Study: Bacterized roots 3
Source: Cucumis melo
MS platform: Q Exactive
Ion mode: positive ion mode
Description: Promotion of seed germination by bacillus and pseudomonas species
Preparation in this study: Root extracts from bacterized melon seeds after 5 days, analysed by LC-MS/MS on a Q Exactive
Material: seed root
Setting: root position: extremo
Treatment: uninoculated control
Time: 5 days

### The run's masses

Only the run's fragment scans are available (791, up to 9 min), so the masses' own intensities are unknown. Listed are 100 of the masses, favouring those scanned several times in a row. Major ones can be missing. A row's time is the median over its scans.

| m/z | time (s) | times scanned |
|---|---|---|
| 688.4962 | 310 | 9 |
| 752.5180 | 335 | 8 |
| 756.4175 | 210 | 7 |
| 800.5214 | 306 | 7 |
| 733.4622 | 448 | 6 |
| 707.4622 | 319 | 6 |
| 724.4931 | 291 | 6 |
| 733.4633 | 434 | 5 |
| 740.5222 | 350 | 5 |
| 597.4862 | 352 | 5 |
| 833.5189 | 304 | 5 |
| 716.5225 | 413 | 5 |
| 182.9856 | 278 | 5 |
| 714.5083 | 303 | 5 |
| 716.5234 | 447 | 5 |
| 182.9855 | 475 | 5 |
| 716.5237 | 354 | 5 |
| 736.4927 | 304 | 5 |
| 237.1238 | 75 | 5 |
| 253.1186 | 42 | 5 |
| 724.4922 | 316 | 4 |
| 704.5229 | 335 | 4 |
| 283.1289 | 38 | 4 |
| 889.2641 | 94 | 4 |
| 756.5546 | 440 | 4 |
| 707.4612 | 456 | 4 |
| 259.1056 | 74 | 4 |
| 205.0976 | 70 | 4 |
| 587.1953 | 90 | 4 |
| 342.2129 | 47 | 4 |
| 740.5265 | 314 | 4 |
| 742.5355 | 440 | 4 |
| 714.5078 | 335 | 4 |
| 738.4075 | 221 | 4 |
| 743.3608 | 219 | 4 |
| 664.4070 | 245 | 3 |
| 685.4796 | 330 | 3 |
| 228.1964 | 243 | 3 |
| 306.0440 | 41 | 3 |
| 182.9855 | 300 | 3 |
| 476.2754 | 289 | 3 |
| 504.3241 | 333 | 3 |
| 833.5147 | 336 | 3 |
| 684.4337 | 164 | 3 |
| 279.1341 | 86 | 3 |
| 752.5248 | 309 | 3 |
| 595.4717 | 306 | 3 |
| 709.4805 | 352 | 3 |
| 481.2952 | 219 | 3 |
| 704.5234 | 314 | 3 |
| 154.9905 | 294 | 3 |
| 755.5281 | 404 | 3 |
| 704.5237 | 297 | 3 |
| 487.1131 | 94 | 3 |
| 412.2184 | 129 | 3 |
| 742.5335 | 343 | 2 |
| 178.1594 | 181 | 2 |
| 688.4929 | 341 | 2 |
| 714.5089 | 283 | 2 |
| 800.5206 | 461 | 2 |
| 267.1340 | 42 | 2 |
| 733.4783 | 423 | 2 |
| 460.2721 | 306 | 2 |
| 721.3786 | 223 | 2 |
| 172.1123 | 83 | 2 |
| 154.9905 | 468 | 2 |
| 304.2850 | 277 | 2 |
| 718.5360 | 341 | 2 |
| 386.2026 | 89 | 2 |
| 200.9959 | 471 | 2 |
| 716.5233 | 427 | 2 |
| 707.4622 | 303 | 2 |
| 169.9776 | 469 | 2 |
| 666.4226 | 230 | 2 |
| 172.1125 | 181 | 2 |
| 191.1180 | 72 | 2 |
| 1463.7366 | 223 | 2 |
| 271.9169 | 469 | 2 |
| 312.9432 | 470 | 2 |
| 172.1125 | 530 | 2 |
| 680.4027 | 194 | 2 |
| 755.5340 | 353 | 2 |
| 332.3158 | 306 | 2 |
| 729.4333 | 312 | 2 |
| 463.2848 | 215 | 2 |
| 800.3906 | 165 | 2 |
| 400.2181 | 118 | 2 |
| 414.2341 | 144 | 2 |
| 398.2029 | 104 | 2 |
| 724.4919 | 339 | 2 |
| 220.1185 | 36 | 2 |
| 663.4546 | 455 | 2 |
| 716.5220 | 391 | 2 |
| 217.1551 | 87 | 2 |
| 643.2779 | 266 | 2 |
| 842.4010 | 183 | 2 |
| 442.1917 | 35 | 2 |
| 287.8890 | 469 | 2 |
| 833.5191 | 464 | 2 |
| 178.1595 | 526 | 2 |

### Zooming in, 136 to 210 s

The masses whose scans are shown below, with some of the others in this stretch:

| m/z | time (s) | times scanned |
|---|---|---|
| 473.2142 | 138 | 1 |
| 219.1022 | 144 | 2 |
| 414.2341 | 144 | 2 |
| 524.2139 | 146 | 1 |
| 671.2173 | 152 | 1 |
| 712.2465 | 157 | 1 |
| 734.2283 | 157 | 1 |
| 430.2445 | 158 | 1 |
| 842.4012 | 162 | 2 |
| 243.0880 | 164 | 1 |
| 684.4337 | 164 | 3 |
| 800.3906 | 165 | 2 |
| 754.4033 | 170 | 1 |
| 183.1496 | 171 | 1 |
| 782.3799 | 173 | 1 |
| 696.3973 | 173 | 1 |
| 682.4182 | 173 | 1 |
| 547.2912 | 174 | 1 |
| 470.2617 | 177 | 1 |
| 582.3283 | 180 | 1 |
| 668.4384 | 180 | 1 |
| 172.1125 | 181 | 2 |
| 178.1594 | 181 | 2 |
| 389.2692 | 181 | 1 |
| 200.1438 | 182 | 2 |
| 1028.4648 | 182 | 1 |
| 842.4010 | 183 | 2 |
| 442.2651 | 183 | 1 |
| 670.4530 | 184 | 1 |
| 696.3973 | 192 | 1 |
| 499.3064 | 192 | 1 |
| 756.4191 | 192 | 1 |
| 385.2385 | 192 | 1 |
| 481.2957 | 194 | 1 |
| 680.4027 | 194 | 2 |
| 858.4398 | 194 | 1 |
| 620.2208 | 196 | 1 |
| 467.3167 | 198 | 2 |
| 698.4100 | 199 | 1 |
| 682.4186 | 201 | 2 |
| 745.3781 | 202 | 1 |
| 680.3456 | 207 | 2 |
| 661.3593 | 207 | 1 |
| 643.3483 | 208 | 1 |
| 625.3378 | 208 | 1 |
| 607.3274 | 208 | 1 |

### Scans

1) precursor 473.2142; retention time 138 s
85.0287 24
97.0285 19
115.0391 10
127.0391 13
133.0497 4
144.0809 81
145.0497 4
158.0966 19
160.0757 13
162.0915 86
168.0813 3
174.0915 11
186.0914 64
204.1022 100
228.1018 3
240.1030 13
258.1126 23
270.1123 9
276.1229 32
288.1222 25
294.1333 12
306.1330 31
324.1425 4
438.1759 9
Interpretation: Ion C21H33N2O10+, likely [M+NH4]+ of C21H29NO10; structure open. (p = 0.97).
Peak assignments:
85.0287 C4H5O2+
97.0285 C5H5O2+
115.0391 C5H7O3+
127.0391 C6H7O3+
133.0497 C5H9O4+
144.0809 C10H10N+
145.0497 C6H9O4+
158.0966 C11H12N+
160.0757 C10H10NO+
162.0915 C10H12NO+
174.0915 C11H12NO+
186.0914 C12H12NO+
204.1022 C12H14NO2+
240.1030 C15H14NO2+
258.1126 C15H16NO3+
276.1229 C15H18NO4+ (C6H15NO6 lost)
294.1333 C15H20NO5+ (C6H13NO5 lost)
306.1330 C16H20NO5+ (C5H13NO5 lost)
438.1759 C21H28NO9+ (H2O + NH3 lost)

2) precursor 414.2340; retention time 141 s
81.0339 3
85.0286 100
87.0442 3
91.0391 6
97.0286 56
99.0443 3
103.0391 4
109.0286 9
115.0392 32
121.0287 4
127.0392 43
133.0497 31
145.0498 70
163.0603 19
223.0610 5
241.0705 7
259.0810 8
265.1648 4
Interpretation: Ion C17H36NO10+, likely [M+NH4]+ of C17H32O10; structure open. (p = 1.00).
Candidates for C17H32O10 [M+NH4]+, with the chance of each:
42% hexyl 6-O-pentopyranosylhexopyranoside, CCCCCCOC1OC(COC2OCC(O)C(O)C2O)C(O)C(O)C1O
9% 1-Hexanol arabinosylglucoside, CCCCCCOC1OC(COC2OC(CO)C(O)C2O)C(O)C(O)C1O
49% something else
Peak assignments:
85.0286 C4H5O2+
91.0391 C3H7O3+
97.0286 C5H5O2+
109.0286 C6H5O2+
115.0392 C5H7O3+
127.0392 C6H7O3+
133.0497 C5H9O4+
145.0498 C6H9O4+
163.0603 C6H11O5+
223.0610 C11H11O5+

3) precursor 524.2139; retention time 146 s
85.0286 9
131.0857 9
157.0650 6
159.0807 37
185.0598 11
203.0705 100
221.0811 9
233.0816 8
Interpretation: Ion C25H34NO11+, likely [M+NH4]+ of C25H30O11; structure open. (p = 0.99).
Peak assignments:
85.0286 C4H5O2+
131.0857 C10H11+
157.0650 C11H9O+
159.0807 C11H11O+
185.0598 C12H9O2+
203.0705 C12H11O3+
221.0811 C12H13O4+
233.0816 C13H13O4+

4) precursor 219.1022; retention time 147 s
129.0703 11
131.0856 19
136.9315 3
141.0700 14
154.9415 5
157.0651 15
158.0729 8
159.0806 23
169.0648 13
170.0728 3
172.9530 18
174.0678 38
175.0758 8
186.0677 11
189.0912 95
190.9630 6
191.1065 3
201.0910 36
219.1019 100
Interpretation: Ion formula C13H15O3+; adduct and structure open. (p = 1.00).
Peak assignments:
129.0703 C10H9+ (C3H6O3 lost)
131.0856 C10H11+ (C3H4O3 lost)
141.0700 C11H9+ (C2H6O3 lost)
157.0651 C11H9O+ (C2H6O2 lost)
159.0806 C11H11O+ (C2H4O2 lost)
169.0648 C12H9O+
174.0678 C11H10O2+•
175.0758 C11H11O2+ (C2H4O lost)
186.0677 C12H10O2+•
189.0912 C12H13O2+ (CH2O lost)
201.0910 C13H13O2+ (H2O lost)
219.1019 precursor

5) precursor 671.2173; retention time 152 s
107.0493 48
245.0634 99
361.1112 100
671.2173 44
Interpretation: Ion C28H40NaO17+, likely [M+Na]+ of C28H40O17; structure open. (p = 0.99).
Peak assignments:
107.0493 C7H7O+
245.0634 C8H14NaO7+
361.1112 C13H22NaO10+
671.2173 precursor

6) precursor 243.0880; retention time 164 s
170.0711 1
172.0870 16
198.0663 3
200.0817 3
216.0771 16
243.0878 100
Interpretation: Best structure, with high confidence: lumichrome, Cc1cc2nc3[nH]c(=O)[nH]c(=O)c3nc2cc1C (C12H10N4O2, [M+H]+). (p = 0.95). Class: Pteridines and derivatives.
Candidates for C12H10N4O2 [M+H]+, with the chance of each:
95% lumichrome, Cc1cc2nc3[nH]c(=O)[nH]c(=O)c3nc2cc1C
5% something else
Peak assignments:
172.0870 C10H10N3+ (C2HNO2 lost)
198.0663 C11H8N3O+ (CH3NO lost)
200.0817 C11H10N3O+ (HNCO lost)
216.0771 C11H10N3O2+ (HCN lost)
243.0878 precursor

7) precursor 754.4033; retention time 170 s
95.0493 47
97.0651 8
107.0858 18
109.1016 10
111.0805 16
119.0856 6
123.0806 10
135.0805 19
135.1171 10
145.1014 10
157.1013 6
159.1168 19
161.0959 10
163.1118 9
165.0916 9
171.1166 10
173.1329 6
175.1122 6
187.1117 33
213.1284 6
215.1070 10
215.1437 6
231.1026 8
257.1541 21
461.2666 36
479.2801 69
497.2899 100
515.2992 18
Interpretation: Ion C38H60NO14+, likely [M+NH4]+ of C38H56O14; structure open. (p = 0.76).
Candidates for C38H56O14 [M+NH4]+, with the chance of each:
7% CC(=O)OC(C)(C)C=CC(=O)C(C)(O)C1C(O)CC2(C)C3C(O)C=C4C(CC(OC5OC(CO)C(O)C(O)C5O)C(=O)C4(C)C)C3(C)C(=O)CC12C (in silico)
3% CC(=O)OC(C)(C)C=CC(=O)C(C)(O)C1C(O)CC2(C)C3CC=C4C(CC(OC5OC(CO)C(O)C(O)C5O)C(=O)C4(C)C)C3(CO)C(=O)CC12C
90% something else
Peak assignments:
95.0493 C6H7O+
97.0651 C6H9O+
107.0858 C8H11+
109.1016 C8H13+
111.0805 C7H11O+
119.0856 C9H11+
123.0806 C8H11O+
135.0805 C9H11O+
135.1171 C10H15+
145.1014 C11H13+
157.1013 C12H13+
159.1168 C12H15+
161.0959 C11H13O+
163.1118 C11H15O+
165.0916 C10H13O2+
171.1166 C13H15+
173.1329 C13H17+
175.1122 C12H15O+
187.1117 C13H15O+
213.1284 C15H17O+
215.1070 C14H15O2+
215.1437 C15H19O+
231.1026 C14H15O3+
257.1541 C17H21O2+
497.2899 C30H41O6+
515.2992 C30H43O7+

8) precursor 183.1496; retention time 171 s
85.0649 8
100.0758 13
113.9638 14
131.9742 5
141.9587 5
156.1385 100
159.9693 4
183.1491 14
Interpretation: Ion C10H19N2O+, likely [M+H]+ of C10H18N2O; structure open. (p = 0.94).
Peak assignments:
85.0649 C5H9O+ (C5H10N2 lost)
100.0758 C5H10NO+ (C5H9N lost)
156.1385 C9H18NO+ (HCN lost)
183.1491 precursor

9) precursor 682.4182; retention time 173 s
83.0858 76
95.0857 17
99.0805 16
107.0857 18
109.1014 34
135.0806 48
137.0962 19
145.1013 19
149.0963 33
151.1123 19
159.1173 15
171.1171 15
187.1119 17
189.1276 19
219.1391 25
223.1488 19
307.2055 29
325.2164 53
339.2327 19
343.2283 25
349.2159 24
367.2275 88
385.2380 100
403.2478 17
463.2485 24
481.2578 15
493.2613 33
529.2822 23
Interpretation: Ion C36H60NO11+, likely [M+NH4]+ of C36H56O11; structure open. (p = 0.97). Class: Steroids and steroid derivatives.
Peak assignments:
83.0858 C6H11+
95.0857 C7H11+
99.0805 C6H11O+
107.0857 C8H11+
109.1014 C8H13+
135.0806 C9H11O+
137.0962 C9H13O+
145.1013 C11H13+
149.0963 C10H13O+
151.1123 C10H15O+
159.1173 C12H15+
171.1171 C13H15+
187.1119 C13H15O+
189.1276 C13H17O+
219.1391 C14H19O2+
223.1488 C17H19+
307.2055 C22H27O+
325.2164 C22H29O2+
339.2327 C23H31O2+
343.2283 C22H31O3+
349.2159 C24H29O2+
367.2275 C24H31O3+
385.2380 C24H33O4+
403.2478 C24H35O5+

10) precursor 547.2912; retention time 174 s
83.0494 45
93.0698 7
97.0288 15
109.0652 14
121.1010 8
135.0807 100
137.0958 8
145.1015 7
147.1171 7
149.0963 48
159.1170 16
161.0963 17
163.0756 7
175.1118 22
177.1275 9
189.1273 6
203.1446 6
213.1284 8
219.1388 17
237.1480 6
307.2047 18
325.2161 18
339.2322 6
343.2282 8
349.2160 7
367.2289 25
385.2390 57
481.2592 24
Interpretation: Ion formula C30H43O9+; adduct and structure open. (p = 0.97). Class: Steroids and steroid derivatives.
Peak assignments:
83.0494 C5H7O+
93.0698 C7H9+
97.0288 C5H5O2+
109.0652 C7H9O+
121.1010 C9H13+
135.0807 C9H11O+
137.0958 C9H13O+
145.1015 C11H13+
147.1171 C11H15+
149.0963 C10H13O+
159.1170 C12H15+
161.0963 C11H13O+
163.0756 C10H11O2+
175.1118 C12H15O+
177.1275 C12H17O+
189.1273 C13H17O+
213.1284 C15H17O+
219.1388 C14H19O2+
237.1480 C14H21O3+
325.2161 C22H29O2+
339.2322 C23H31O2+
343.2282 C22H31O3+
349.2160 C24H29O2+ (C6H14O7 lost)
385.2390 C24H33O4+ (C6H10O5 lost)
481.2592 C29H37O6+

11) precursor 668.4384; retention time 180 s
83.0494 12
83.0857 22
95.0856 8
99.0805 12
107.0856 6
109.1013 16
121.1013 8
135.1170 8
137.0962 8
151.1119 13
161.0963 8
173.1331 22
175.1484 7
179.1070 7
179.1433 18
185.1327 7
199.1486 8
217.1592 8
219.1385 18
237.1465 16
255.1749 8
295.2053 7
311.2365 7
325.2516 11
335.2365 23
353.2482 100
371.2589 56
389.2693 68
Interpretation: Ion C36H62NO10+, likely [M+NH4]+ of C36H58O10; structure open. (p = 0.90). Class: Steroids and steroid derivatives.
Peak assignments:
83.0494 C5H7O+
83.0857 C6H11+
95.0856 C7H11+
99.0805 C6H11O+
107.0856 C8H11+
109.1013 C8H13+
121.1013 C9H13+
135.1170 C10H15+
137.0962 C9H13O+
151.1119 C10H15O+
161.0963 C11H13O+
173.1331 C13H17+
175.1484 C13H19+
179.1070 C11H15O2+
179.1433 C12H19O+
185.1327 C14H17+
199.1486 C15H19+
217.1592 C15H21O+
219.1385 C14H19O2+
255.1749 C18H23O+
295.2053 C21H27O+
311.2365 C22H31O+
335.2365 C24H31O+
353.2482 C24H33O2+
371.2589 C24H35O3+
389.2693 C24H37O4+

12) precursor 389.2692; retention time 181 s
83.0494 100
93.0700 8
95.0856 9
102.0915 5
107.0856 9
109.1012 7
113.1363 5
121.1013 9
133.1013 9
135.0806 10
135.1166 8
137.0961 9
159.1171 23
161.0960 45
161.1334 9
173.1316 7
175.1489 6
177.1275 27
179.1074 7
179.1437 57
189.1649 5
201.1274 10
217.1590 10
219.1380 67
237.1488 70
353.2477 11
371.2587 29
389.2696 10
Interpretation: Ion formula C24H37O4+; adduct and structure open. (p = 0.99).
Peak assignments:
83.0494 C5H7O+
93.0700 C7H9+
95.0856 C7H11+
107.0856 C8H11+
109.1012 C8H13+
121.1013 C9H13+
133.1013 C10H13+
135.0806 C9H11O+
135.1166 C10H15+
137.0961 C9H13O+
159.1171 C12H15+
161.0960 C11H13O+
161.1334 C12H17+
175.1489 C13H19+
177.1275 C12H17O+
179.1074 C11H15O2+
179.1437 C12H19O+
189.1649 C14H21+
201.1274 C14H17O+ (C10H20O3 lost)
217.1590 C15H21O+ (C9H16O3 lost)
219.1380 C14H19O2+ (C10H18O2 lost)
237.1488 C14H21O3+ (C10H16O lost)
353.2477 C24H33O2+ (2 H2O lost)
371.2587 C24H35O3+ (H2O lost)
389.2696 precursor

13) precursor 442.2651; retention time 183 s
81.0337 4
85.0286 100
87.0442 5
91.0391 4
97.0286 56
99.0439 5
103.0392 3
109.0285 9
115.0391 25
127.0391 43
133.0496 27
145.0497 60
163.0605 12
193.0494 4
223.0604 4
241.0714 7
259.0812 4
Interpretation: Neutral formula C19H36O10 ([M+NH4]+); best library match 2-octoxy-6-[[(2S,3R,4S,5R)-3,4,5-trihydroxyoxan-2-yl]oxymethyl]oxane-3,4,5-triol, SMILES CCCCCCCCOC1OC(COC2OCC(O)C(O)C2O)C(O)C(O)C1O. Regioisomers cannot be ruled out by MS2. Class: Lipids and lipid-like molecules / Fatty Acyls.
Peak assignments:
81.0337 C5H5O+
85.0286 C4H5O2+
87.0442 C4H7O2+
91.0391 C3H7O3+
97.0286 C5H5O2+
99.0439 C5H7O2+
103.0392 C4H7O3+
109.0285 C6H5O2+
115.0391 C5H7O3+
127.0391 C6H7O3+
133.0496 C5H9O4+
145.0497 C6H9O4+
163.0605 C6H11O5+
193.0494 C10H9O4+
223.0604 C11H11O5+
241.0714 C11H13O6+

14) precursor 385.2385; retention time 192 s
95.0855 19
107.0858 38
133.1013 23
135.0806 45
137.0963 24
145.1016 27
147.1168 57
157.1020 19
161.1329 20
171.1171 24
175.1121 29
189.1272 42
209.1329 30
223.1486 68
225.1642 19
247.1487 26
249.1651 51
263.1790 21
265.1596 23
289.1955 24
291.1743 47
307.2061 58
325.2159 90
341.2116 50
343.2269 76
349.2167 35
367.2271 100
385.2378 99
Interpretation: Ion formula C24H33O4+; adduct and structure open. (p = 1.00). Class: Steroids and steroid derivatives. Possibly formed in the source.
Peak assignments:
95.0855 C7H11+
107.0858 C8H11+
133.1013 C10H13+
135.0806 C9H11O+
137.0963 C9H13O+
145.1016 C11H13+
147.1168 C11H15+
157.1020 C12H13+
161.1329 C12H17+
171.1171 C13H15+
175.1121 C12H15O+
189.1272 C13H17O+ (C11H16O3 lost)
209.1329 C16H17+ (C8H16O4 lost)
223.1486 C17H19+ (C7H14O4 lost)
225.1642 C17H21+ (C7H12O4 lost)
263.1790 C20H23+ (C4H10O4 lost)
265.1596 C19H21O+ (C5H12O3 lost)
289.1955 C22H25+
291.1743 C21H23O+
307.2061 C22H27O+ (C2H6O3 lost)
325.2159 C22H29O2+ (C2H4O2 lost)
341.2116 C22H29O3+ (C2H4O lost)
343.2269 C22H31O3+ (C2H2O lost)
349.2167 C24H29O2+ (2 H2O lost)
367.2271 C24H31O3+ (H2O lost)
385.2378 precursor

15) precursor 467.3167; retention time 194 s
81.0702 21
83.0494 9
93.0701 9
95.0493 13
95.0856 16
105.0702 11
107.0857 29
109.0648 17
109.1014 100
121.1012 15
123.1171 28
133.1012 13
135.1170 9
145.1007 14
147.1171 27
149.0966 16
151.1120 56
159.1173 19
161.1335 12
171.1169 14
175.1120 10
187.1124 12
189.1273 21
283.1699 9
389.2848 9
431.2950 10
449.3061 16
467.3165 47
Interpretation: Ion formula C30H43O4+; adduct and structure open. Possibly formed in the source. (p = 0.97).
Peak assignments:
81.0702 C6H9+
83.0494 C5H7O+
93.0701 C7H9+
95.0493 C6H7O+
95.0856 C7H11+
105.0702 C8H9+
107.0857 C8H11+
109.0648 C7H9O+
109.1014 C8H13+
121.1012 C9H13+
123.1171 C9H15+
133.1012 C10H13+
135.1170 C10H15+
145.1007 C11H13+
147.1171 C11H15+
149.0966 C10H13O+
151.1120 C10H15O+
159.1173 C12H15+
161.1335 C12H17+
171.1169 C13H15+
175.1120 C12H15O+
187.1124 C13H15O+
189.1273 C13H17O+
283.1699 C19H23O2+ (C11H20O2 lost)
389.2848 C28H37O+ (C2H6O3 lost)
431.2950 C30H39O2+ (2 H2O lost)
449.3061 C30H41O3+ (H2O lost)
467.3165 precursor

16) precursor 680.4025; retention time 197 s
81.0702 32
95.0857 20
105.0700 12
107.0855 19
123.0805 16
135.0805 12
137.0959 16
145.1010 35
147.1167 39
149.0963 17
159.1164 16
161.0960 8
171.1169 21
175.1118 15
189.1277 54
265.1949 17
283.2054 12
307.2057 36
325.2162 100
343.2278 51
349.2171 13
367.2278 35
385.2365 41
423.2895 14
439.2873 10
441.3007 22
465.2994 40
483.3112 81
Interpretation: Ion C36H58NO11+, likely [M+NH4]+ of C36H54O11; structure open. (p = 0.94). Class: Steroids and steroid derivatives.
Peak assignments:
81.0702 C6H9+
95.0857 C7H11+
105.0700 C8H9+
107.0855 C8H11+
123.0805 C8H11O+
135.0805 C9H11O+
137.0959 C9H13O+
145.1010 C11H13+
147.1167 C11H15+
149.0963 C10H13O+
159.1164 C12H15+
161.0960 C11H13O+
171.1169 C13H15+
175.1118 C12H15O+
189.1277 C13H17O+
265.1949 C20H25+
283.2054 C20H27O+
307.2057 C22H27O+
325.2162 C22H29O2+
343.2278 C22H31O3+
349.2171 C24H29O2+
367.2278 C24H31O3+
385.2365 C24H33O4+
423.2895 C28H39O3+
441.3007 C28H41O4+
483.3112 C30H43O5+ (C6H15NO6 lost)

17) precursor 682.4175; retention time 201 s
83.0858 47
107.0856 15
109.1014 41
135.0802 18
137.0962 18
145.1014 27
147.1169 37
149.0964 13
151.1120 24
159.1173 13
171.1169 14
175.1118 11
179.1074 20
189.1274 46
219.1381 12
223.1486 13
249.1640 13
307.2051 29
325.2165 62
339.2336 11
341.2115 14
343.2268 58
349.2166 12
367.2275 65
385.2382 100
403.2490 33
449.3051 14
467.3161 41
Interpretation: Ion C36H60NO11+, likely [M+NH4]+ of C36H56O11; structure open. (p = 0.99). Class: Steroids and steroid derivatives.
Peak assignments:
83.0858 C6H11+
107.0856 C8H11+
109.1014 C8H13+
135.0802 C9H11O+
137.0962 C9H13O+
145.1014 C11H13+
147.1169 C11H15+
149.0964 C10H13O+
151.1120 C10H15O+
159.1173 C12H15+
171.1169 C13H15+
175.1118 C12H15O+
179.1074 C11H15O2+
189.1274 C13H17O+
219.1381 C14H19O2+
223.1486 C17H19+
249.1640 C19H21+
307.2051 C22H27O+
325.2165 C22H29O2+
341.2115 C22H29O3+
343.2268 C22H31O3+
349.2166 C24H29O2+
367.2275 C24H31O3+
385.2382 C24H33O4+
403.2490 C24H35O5+

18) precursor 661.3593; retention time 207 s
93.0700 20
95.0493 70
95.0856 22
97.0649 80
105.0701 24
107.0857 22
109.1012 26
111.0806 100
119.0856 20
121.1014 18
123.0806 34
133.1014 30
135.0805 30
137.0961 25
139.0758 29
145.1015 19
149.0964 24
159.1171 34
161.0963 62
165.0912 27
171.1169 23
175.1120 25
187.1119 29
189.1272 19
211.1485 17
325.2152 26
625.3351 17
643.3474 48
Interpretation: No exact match. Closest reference: 3-Epi-Isocucurbitacin D, CC(C)(O)C=CC(=O)C(C)(O)C1C(O)CC2(C)C3CC=C4C(CC(=O)C(O)C4(C)C)C3(C)C(=O)CC12C ([M+H-H2O]+ 499.3054), shifted by +162.0528 (+C6H10O5). (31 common, 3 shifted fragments) That gives C36H53O11+. The formula is firmer than the structure.
Peak assignments:
93.0700 C7H9+
95.0493 C6H7O+
95.0856 C7H11+
97.0649 C6H9O+
105.0701 C8H9+
107.0857 C8H11+
109.1012 C8H13+
111.0806 C7H11O+
119.0856 C9H11+
121.1014 C9H13+
123.0806 C8H11O+
133.1014 C10H13+
135.0805 C9H11O+
137.0961 C9H13O+
139.0758 C8H11O2+
145.1015 C11H13+
149.0964 C10H13O+
159.1171 C12H15+
161.0963 C11H13O+
165.0912 C10H13O2+
171.1169 C13H15+
175.1120 C12H15O+
187.1119 C13H15O+
189.1272 C13H17O+
643.3474 C36H51O10+ (H2O lost)

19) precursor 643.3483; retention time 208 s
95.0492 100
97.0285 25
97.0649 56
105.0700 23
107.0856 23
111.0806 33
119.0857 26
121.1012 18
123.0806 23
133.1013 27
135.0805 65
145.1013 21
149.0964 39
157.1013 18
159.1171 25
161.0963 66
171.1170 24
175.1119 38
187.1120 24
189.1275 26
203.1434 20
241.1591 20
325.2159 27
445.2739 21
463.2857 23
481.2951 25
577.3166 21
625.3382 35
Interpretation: Ion formula C36H51O10+; adduct and structure open. (p = 0.94). Class: Steroids and steroid derivatives.
Peak assignments:
95.0492 C6H7O+
97.0285 C5H5O2+
97.0649 C6H9O+
105.0700 C8H9+
107.0856 C8H11+
111.0806 C7H11O+
119.0857 C9H11+
121.1012 C9H13+
123.0806 C8H11O+
133.1013 C10H13+
135.0805 C9H11O+
145.1013 C11H13+
149.0964 C10H13O+
157.1013 C12H13+
159.1171 C12H15+
161.0963 C11H13O+
171.1170 C13H15+
175.1119 C12H15O+
187.1120 C13H15O+
189.1275 C13H17O+
203.1434 C14H19O+
241.1591 C17H21O+
325.2159 C22H29O2+
445.2739 C30H37O3+ (C6H14O7 lost)
463.2857 C30H39O4+ (C6H12O6 lost)
481.2951 C30H41O5+ (C6H10O5 lost)
577.3166 C35H45O7+
625.3382 C36H49O9+ (H2O lost)

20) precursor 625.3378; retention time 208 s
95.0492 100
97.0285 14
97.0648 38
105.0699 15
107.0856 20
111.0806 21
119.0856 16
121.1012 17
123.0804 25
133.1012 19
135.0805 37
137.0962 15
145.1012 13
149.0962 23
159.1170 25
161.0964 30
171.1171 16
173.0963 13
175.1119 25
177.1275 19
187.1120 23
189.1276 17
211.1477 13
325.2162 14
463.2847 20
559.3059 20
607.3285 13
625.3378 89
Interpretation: Ion formula C36H49O9+; adduct and structure open. (p = 0.91).
Peak assignments:
95.0492 C6H7O+
97.0285 C5H5O2+
97.0648 C6H9O+
105.0699 C8H9+
107.0856 C8H11+
111.0806 C7H11O+
119.0856 C9H11+
121.1012 C9H13+
123.0804 C8H11O+
133.1012 C10H13+
135.0805 C9H11O+
137.0962 C9H13O+
145.1012 C11H13+
149.0962 C10H13O+
159.1170 C12H15+
161.0964 C11H13O+
171.1171 C13H15+
173.0963 C12H13O+
175.1119 C12H15O+
177.1275 C12H17O+
187.1120 C13H15O+
189.1276 C13H17O+
211.1477 C16H19+
325.2162 C22H29O2+
463.2847 C30H39O4+ (C6H10O5 lost)
559.3059 C35H43O6+
607.3285 C36H47O8+ (H2O lost)
625.3378 precursor

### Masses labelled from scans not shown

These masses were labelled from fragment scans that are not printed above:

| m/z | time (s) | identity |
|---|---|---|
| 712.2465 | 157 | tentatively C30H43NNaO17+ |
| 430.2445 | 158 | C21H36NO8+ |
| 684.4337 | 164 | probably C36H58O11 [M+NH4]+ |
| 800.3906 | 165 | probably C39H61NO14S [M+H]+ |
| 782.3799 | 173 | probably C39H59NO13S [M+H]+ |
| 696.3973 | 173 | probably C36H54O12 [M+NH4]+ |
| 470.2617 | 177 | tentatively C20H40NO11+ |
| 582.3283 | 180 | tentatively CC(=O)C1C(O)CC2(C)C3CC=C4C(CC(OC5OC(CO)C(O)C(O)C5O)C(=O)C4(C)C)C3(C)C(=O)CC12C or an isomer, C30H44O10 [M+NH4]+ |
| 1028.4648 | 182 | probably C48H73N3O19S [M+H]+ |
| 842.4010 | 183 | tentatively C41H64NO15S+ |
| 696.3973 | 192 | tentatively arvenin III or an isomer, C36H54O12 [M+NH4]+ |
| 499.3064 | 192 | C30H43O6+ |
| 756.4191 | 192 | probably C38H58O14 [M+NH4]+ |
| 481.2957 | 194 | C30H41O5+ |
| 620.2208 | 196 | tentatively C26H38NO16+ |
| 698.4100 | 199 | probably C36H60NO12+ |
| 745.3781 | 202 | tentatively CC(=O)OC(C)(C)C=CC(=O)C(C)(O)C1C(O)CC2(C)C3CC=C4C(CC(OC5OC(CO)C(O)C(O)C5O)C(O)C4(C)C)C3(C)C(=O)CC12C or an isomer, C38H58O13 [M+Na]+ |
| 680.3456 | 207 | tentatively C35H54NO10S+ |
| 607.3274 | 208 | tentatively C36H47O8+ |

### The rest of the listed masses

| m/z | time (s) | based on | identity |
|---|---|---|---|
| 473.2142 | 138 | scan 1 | probably C21H29NO10 [M+NH4]+ |
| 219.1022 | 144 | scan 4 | C13H15O3+ |
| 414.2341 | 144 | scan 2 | probably C17H32O10 [M+NH4]+ |
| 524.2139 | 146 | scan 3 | probably C25H30O11 [M+NH4]+ |
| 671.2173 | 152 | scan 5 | probably C28H40O17 [M+Na]+ |
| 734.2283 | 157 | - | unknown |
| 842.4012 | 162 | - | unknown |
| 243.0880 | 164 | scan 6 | lumichrome, C12H10N4O2 [M+H]+ |
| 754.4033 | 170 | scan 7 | probably C38H56O14 [M+NH4]+ |
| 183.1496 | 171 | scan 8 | probably C10H18N2O [M+H]+ |
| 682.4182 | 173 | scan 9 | probably C36H56O11 [M+NH4]+ |
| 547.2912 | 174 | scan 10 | C30H43O9+ |
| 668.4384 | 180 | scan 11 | probably C36H58O10 [M+NH4]+ |
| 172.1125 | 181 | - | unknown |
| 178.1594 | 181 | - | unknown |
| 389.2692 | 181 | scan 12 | C24H37O4+ |
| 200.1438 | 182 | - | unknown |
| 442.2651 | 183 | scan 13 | putatively 2-octoxy-6-[[(2S,3R,4S,5R)-3,4,5-trihydroxyoxan-2-yl]oxymethyl]oxane-3,4,5-triol or an isomer, C19H36O10 [M+NH4]+ |
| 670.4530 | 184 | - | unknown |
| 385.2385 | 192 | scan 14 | C24H33O4+ |
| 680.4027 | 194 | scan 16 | probably C36H54O11 [M+NH4]+ |
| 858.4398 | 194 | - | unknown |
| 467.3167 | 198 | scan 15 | C30H43O4+ |
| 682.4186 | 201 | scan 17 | probably C36H56O11 [M+NH4]+ |
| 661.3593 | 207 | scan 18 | C36H53O11+ |
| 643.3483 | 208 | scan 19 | C36H51O10+ |
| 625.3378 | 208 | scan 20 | C36H49O9+ |